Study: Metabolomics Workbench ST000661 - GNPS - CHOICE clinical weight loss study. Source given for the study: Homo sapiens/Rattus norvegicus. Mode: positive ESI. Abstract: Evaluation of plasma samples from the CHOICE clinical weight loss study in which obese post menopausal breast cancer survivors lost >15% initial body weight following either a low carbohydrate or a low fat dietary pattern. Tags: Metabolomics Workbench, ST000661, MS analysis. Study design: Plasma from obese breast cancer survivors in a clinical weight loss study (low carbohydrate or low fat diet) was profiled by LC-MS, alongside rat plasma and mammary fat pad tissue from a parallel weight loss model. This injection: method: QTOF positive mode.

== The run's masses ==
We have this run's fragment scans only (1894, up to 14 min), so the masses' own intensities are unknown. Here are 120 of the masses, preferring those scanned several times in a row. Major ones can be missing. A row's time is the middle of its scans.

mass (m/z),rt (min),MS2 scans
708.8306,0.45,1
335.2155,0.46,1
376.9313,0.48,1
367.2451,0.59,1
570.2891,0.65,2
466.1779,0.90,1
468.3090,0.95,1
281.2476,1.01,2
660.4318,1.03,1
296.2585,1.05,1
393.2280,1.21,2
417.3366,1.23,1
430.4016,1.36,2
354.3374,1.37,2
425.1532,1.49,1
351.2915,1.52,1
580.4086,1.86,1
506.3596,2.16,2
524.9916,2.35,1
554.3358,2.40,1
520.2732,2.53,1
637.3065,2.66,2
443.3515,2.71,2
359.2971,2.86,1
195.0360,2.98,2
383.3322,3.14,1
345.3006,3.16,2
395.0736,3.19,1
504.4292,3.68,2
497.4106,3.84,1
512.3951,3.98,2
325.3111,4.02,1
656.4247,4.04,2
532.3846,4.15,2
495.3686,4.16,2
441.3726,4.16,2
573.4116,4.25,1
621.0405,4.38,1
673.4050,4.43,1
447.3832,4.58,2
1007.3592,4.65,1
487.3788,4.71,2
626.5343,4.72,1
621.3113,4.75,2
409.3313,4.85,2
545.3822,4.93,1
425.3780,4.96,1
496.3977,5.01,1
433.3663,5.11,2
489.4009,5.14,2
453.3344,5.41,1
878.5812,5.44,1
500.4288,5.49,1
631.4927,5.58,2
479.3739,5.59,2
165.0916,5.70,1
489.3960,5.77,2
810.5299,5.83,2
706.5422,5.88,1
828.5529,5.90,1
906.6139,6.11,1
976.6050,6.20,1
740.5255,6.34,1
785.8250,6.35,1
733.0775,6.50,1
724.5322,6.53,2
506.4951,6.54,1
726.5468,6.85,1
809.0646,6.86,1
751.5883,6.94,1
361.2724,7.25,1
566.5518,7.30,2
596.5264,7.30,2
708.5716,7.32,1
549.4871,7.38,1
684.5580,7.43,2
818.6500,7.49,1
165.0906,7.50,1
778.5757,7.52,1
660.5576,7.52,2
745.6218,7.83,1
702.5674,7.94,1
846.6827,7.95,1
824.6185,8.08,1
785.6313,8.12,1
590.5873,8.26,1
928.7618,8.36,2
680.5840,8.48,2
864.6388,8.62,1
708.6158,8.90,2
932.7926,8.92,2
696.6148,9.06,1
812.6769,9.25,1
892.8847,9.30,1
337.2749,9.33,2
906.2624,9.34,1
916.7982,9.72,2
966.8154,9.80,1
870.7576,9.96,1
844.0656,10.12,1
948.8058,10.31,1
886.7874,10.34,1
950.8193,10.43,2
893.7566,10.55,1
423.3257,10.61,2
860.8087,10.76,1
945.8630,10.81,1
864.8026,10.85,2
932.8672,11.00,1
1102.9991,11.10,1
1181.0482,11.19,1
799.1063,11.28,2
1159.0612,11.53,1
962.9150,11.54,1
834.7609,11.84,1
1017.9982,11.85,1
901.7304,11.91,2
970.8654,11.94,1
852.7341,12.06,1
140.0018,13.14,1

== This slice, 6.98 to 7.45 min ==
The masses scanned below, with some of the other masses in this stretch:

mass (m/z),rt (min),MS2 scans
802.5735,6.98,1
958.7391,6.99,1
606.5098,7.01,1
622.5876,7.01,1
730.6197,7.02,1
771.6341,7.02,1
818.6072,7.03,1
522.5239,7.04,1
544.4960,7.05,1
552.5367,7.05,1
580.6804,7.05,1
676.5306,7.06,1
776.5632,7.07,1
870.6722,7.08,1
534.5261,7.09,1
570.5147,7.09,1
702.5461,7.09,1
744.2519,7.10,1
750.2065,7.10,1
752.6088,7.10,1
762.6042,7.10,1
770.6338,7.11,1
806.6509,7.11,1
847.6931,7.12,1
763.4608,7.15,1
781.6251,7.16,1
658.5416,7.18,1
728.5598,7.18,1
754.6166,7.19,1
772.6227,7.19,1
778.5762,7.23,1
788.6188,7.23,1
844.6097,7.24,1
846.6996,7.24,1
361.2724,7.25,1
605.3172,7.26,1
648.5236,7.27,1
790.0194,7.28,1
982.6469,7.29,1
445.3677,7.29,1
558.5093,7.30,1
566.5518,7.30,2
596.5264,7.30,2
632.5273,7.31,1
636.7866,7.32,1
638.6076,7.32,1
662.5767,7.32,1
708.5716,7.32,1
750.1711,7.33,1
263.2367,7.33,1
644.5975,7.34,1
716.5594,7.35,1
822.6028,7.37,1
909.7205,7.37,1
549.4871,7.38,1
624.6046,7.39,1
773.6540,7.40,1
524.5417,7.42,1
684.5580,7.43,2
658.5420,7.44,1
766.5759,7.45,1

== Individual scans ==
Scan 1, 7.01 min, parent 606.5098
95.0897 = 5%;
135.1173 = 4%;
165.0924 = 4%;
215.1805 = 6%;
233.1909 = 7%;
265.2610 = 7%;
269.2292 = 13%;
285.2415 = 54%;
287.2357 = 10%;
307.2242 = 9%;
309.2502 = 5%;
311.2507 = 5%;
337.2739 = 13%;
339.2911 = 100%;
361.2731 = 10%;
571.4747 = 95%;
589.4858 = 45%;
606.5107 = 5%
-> Assigned product ions: 589.4858 C37H65O5+, 571.4747 C37H63O4+, 339.2911 C21H39O3+, 285.2415 C17H33O3+. diacylglycerol; DG 34:4; C37H64O5; [M+NH4]+.

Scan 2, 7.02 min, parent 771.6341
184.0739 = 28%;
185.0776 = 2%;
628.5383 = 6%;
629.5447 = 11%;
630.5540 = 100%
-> Best ion formula, uncertain: C44H88N2O6P+.

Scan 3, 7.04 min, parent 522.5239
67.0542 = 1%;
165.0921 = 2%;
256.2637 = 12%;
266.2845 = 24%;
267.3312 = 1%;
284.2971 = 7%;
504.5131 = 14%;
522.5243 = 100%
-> Fragment formulas: 504.5131 C34H66NO+, 266.2845 C18H36N+, 256.2637 C16H34NO+. Composition C34H68NO2+; not identified further.

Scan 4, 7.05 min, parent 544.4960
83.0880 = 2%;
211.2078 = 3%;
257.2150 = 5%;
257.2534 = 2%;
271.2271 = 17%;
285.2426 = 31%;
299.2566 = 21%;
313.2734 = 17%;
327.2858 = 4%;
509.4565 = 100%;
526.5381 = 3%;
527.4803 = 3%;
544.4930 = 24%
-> [M+NH4]+ of DG 29:0, C32H62O5 (rule-based lipid annotation).

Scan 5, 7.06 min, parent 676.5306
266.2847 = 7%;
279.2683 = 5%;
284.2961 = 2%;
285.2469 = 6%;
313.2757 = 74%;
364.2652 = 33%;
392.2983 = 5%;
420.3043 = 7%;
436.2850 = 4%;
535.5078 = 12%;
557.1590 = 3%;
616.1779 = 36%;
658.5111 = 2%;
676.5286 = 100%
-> Assigned ions: 535.5078 C35H67O3+, 436.2850 C21H43NO6P+, 364.2652 C25H34NO+, 313.2757 C19H37O3+, 279.2683 C19H35O+, 266.2847 C18H36N+. A weak lead: PE O-32:1, C37H74NO7P, [M+H]+.

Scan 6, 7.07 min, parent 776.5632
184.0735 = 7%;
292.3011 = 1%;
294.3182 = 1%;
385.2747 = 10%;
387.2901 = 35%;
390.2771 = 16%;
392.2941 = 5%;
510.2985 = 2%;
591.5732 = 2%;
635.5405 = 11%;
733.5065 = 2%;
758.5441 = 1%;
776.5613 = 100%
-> Composition C45H79NO7P+; not identified further. Class: Glycerophospholipids.

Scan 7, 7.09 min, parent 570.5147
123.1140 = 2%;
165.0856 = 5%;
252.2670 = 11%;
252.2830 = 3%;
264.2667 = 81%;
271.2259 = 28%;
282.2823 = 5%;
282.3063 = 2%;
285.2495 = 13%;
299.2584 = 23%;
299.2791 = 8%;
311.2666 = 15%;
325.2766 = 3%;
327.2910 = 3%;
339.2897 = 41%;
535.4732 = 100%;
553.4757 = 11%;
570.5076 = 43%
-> Assigned ions: 535.4732 C34H63O4+, 339.2897 C21H39O3+. Likely formula C34H64O5 ([M+NH4]+, ion C34H68NO5+). Class: Glycerolipids.

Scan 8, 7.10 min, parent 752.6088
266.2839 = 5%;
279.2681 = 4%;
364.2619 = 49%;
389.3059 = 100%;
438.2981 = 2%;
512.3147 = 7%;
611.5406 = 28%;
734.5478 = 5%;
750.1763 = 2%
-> Candidate ion formulas, none certain: C44H82NO8+ 0.25.

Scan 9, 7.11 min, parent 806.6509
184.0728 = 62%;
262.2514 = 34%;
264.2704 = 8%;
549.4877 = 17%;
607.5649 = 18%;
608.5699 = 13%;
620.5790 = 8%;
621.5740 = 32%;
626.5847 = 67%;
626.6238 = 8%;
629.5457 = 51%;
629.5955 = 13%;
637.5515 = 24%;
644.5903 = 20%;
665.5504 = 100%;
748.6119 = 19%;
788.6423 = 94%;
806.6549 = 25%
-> Neutral losses: H2O to 788.6423, C6H12O6 to 626.5847.

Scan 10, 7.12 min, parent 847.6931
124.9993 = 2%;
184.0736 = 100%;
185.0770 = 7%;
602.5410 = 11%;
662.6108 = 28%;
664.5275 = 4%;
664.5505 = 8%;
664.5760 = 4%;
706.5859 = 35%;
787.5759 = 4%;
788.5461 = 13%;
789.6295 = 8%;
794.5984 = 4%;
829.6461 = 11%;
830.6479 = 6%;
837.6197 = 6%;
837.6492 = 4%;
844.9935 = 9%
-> Peaks explained: 662.6108 C42H80NO4+, 184.0736 C5H15NO4P+. Likely formula C47H92NO8P ([M+NH4]+, ion C47H96N2O8P+).

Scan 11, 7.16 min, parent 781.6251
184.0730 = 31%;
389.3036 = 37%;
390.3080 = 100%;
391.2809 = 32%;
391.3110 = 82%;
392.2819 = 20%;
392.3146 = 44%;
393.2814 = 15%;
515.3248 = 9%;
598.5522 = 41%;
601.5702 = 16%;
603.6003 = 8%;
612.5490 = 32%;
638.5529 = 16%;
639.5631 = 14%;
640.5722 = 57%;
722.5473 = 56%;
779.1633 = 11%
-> Assigned product ions: 722.5473 C42H77NO6P+, 515.3248 C26H48N2O6P+, 393.2814 C27H37O2+, 184.0730 C5H15NO4P+. Best ion formula, uncertain: C45H86N2O6P+.

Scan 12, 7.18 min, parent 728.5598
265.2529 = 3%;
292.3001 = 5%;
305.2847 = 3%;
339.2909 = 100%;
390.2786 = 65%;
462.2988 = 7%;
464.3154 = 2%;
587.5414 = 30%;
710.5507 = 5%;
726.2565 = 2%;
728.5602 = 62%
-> Assigned ions: 587.5414 C39H71O3+, 462.2988 C23H45NO6P+, 339.2909 C21H39O3+. A weak lead: PE O-36:3, C41H78NO7P, [M+H]+.

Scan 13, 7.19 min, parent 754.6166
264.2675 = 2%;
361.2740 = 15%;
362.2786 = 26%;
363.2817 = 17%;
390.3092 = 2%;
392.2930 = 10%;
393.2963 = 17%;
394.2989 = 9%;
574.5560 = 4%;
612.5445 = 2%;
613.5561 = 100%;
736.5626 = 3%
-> Peaks explained: 613.5561 C41H73O3+, 361.2740 C23H37O3+. Composition C44H84NO8+; not identified further.

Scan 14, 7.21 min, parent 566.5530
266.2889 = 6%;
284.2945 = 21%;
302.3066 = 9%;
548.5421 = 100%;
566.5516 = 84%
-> Likely formula C36H71NO3 ([M+H]+, ion C36H72NO3+).

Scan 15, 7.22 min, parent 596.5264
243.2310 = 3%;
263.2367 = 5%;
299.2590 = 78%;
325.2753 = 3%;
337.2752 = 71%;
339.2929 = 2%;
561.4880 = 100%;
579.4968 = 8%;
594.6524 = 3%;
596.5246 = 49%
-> Fragment formulas: 561.4880 C36H65O4+, 337.2752 C21H37O3+, 299.2590 C18H35O3+. Fragments are those of a diacylglycerol. Mass fits DG 15:0_18:2, C36H66O5, as [M+NH4]+.

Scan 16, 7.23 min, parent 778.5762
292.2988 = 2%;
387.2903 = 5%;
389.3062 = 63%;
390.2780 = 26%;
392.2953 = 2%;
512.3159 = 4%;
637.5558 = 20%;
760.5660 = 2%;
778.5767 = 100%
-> Likely formula C45H80NO7P ([M+H]+, ion C45H81NO7P+).

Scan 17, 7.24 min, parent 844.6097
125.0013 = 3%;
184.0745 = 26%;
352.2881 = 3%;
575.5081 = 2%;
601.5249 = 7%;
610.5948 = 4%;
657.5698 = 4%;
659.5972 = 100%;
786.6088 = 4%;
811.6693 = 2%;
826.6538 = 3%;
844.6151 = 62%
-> Assigned ions: 659.5972 C43H79O4+, 657.5698 C39H77O7+. Level 3: PS 40:2 | C46H86NO10P | [M+H]+.

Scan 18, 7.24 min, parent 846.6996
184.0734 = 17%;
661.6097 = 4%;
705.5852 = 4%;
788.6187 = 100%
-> Fragment formulas: 788.6187 C44H87NO8P+, 705.5852 C40H82O7P+, 184.0734 C5H15NO4P+. A weak lead: PC 40:0, C48H96NO8P, [M+H]+.

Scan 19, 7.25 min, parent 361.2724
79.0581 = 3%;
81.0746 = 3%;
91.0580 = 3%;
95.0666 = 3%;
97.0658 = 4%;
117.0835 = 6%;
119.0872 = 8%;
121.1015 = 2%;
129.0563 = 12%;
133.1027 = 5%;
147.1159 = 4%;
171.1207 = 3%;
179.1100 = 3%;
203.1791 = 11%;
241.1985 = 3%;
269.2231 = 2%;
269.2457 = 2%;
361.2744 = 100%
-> Composition C23H37O3+; not identified further. A better scan would help confirm this.

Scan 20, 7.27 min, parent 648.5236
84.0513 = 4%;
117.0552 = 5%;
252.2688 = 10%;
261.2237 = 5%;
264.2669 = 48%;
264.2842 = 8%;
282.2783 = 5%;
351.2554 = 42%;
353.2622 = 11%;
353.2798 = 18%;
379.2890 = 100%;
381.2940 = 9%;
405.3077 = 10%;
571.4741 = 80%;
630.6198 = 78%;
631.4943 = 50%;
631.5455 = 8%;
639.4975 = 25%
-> Best ion formula, uncertain: C39H70NO6+. A better scan would help confirm this.

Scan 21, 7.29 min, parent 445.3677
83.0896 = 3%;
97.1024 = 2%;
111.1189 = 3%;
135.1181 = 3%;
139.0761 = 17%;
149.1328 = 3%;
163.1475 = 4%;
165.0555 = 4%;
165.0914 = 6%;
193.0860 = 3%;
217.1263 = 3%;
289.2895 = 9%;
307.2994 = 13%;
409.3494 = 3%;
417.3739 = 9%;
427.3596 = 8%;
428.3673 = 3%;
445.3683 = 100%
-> Composition C29H49O3+; not identified further.

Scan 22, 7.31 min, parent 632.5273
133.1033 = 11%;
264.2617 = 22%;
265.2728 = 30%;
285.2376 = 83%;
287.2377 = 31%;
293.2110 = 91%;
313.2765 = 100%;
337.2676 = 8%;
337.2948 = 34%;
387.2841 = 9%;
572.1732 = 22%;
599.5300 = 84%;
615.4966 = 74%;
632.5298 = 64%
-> Best ion formula, uncertain: C39H70NO5+.

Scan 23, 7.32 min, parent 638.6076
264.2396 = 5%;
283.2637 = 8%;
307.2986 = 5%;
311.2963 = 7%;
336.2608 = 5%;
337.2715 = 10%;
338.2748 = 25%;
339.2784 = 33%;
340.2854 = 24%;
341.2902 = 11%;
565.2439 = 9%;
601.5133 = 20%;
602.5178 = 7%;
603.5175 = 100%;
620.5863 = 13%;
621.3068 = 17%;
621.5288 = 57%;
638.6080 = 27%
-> Best ion formula, uncertain: C40H80NO4+. A better scan would help confirm this.

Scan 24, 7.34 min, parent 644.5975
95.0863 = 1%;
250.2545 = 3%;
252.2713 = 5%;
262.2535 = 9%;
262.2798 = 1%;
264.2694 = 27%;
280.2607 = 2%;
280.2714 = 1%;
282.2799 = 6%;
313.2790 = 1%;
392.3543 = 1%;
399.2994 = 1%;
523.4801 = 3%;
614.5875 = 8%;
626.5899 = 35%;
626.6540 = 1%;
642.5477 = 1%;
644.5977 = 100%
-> Fragment formulas: 626.5899 C42H76NO2+, 264.2694 C18H34N+. Level 4: C42H78NO3+.

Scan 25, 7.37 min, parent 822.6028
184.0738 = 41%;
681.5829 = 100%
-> Composition C47H85NO8P+; not identified further. Class: Glycerophospholipids.

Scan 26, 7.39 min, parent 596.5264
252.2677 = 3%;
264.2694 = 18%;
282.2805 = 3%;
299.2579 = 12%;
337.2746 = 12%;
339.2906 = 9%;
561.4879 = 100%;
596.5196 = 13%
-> Best ion formula, uncertain: C36H70NO5+.

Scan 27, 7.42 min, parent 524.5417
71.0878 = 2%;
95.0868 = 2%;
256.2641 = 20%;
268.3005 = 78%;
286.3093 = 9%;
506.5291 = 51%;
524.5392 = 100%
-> Assigned ions: 506.5291 C34H68NO+, 268.3005 C18H38N+. Likely formula C34H69NO2 ([M+H]+, ion C34H70NO2+).

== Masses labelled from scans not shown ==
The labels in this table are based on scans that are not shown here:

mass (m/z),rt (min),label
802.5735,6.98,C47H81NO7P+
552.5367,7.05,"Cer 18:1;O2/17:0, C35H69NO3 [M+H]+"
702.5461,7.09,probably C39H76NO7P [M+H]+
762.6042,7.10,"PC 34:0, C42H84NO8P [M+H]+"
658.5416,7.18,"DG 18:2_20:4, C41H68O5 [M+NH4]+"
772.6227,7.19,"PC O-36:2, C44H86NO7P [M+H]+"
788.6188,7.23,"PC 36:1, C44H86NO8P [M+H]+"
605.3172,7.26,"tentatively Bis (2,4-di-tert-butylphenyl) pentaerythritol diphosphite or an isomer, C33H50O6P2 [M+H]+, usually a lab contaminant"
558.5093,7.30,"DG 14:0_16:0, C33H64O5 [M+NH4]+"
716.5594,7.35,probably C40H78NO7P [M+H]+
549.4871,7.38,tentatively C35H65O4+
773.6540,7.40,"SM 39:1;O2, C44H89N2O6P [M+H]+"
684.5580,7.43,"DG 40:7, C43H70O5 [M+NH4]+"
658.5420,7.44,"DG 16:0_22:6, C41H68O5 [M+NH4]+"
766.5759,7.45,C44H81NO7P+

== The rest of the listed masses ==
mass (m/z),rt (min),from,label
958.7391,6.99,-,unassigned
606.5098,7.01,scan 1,"DG 34:4, C37H64O5 [M+NH4]+"
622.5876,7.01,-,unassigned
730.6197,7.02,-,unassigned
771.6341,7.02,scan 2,tentatively C44H88N2O6P+
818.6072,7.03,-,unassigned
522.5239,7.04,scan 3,C34H68NO2+
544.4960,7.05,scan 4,"DG 29:0, C32H62O5 [M+NH4]+"
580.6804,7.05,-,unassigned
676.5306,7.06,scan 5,"tentatively PE O-32:1, C37H74NO7P [M+H]+"
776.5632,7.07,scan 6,C45H79NO7P+
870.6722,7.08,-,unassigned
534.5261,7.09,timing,probably [M+H-H2O]+ of the molecule that gives 552.5367 (Cer 18:1;O2/17:0)
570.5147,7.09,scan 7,probably C34H64O5 [M+NH4]+
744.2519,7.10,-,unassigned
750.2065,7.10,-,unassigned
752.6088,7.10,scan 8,unassigned
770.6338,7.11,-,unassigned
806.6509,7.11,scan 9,unassigned
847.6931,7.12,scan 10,probably C47H92NO8P [M+NH4]+
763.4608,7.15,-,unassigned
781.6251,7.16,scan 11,tentatively C45H86N2O6P+
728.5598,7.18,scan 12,"tentatively PE O-36:3, C41H78NO7P [M+H]+"
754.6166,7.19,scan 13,C44H84NO8+
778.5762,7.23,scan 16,probably C45H80NO7P [M+H]+
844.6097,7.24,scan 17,"PS 40:2, C46H86NO10P [M+H]+"
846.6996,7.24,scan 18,"tentatively PC 40:0, C48H96NO8P [M+H]+"
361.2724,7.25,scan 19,probably C23H37O3+
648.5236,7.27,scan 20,tentatively C39H70NO6+
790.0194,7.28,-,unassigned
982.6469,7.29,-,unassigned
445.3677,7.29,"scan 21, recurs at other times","C29H49O3+ (perhaps background, or a peak's tail)"
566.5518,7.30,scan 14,probably C36H71NO3 [M+H]+
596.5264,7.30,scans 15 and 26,"DG 15:0_18:2, C36H66O5 [M+NH4]+"
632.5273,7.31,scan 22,tentatively C39H70NO5+
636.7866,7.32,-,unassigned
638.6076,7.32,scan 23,tentatively C40H80NO4+
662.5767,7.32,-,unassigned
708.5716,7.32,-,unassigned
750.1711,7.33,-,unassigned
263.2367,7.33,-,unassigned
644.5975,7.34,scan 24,C42H78NO3+
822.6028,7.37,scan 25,C47H85NO8P+
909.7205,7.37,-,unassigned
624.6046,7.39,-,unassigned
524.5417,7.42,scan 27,probably C34H69NO2 [M+H]+

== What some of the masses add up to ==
- At 7.05 min, 2 masses probably come from one molecule, Cer 18:1;O2/17:0 (C35H69NO3): 552.5367 [M+H]+ and 534.5261 [M+H-H2O]+.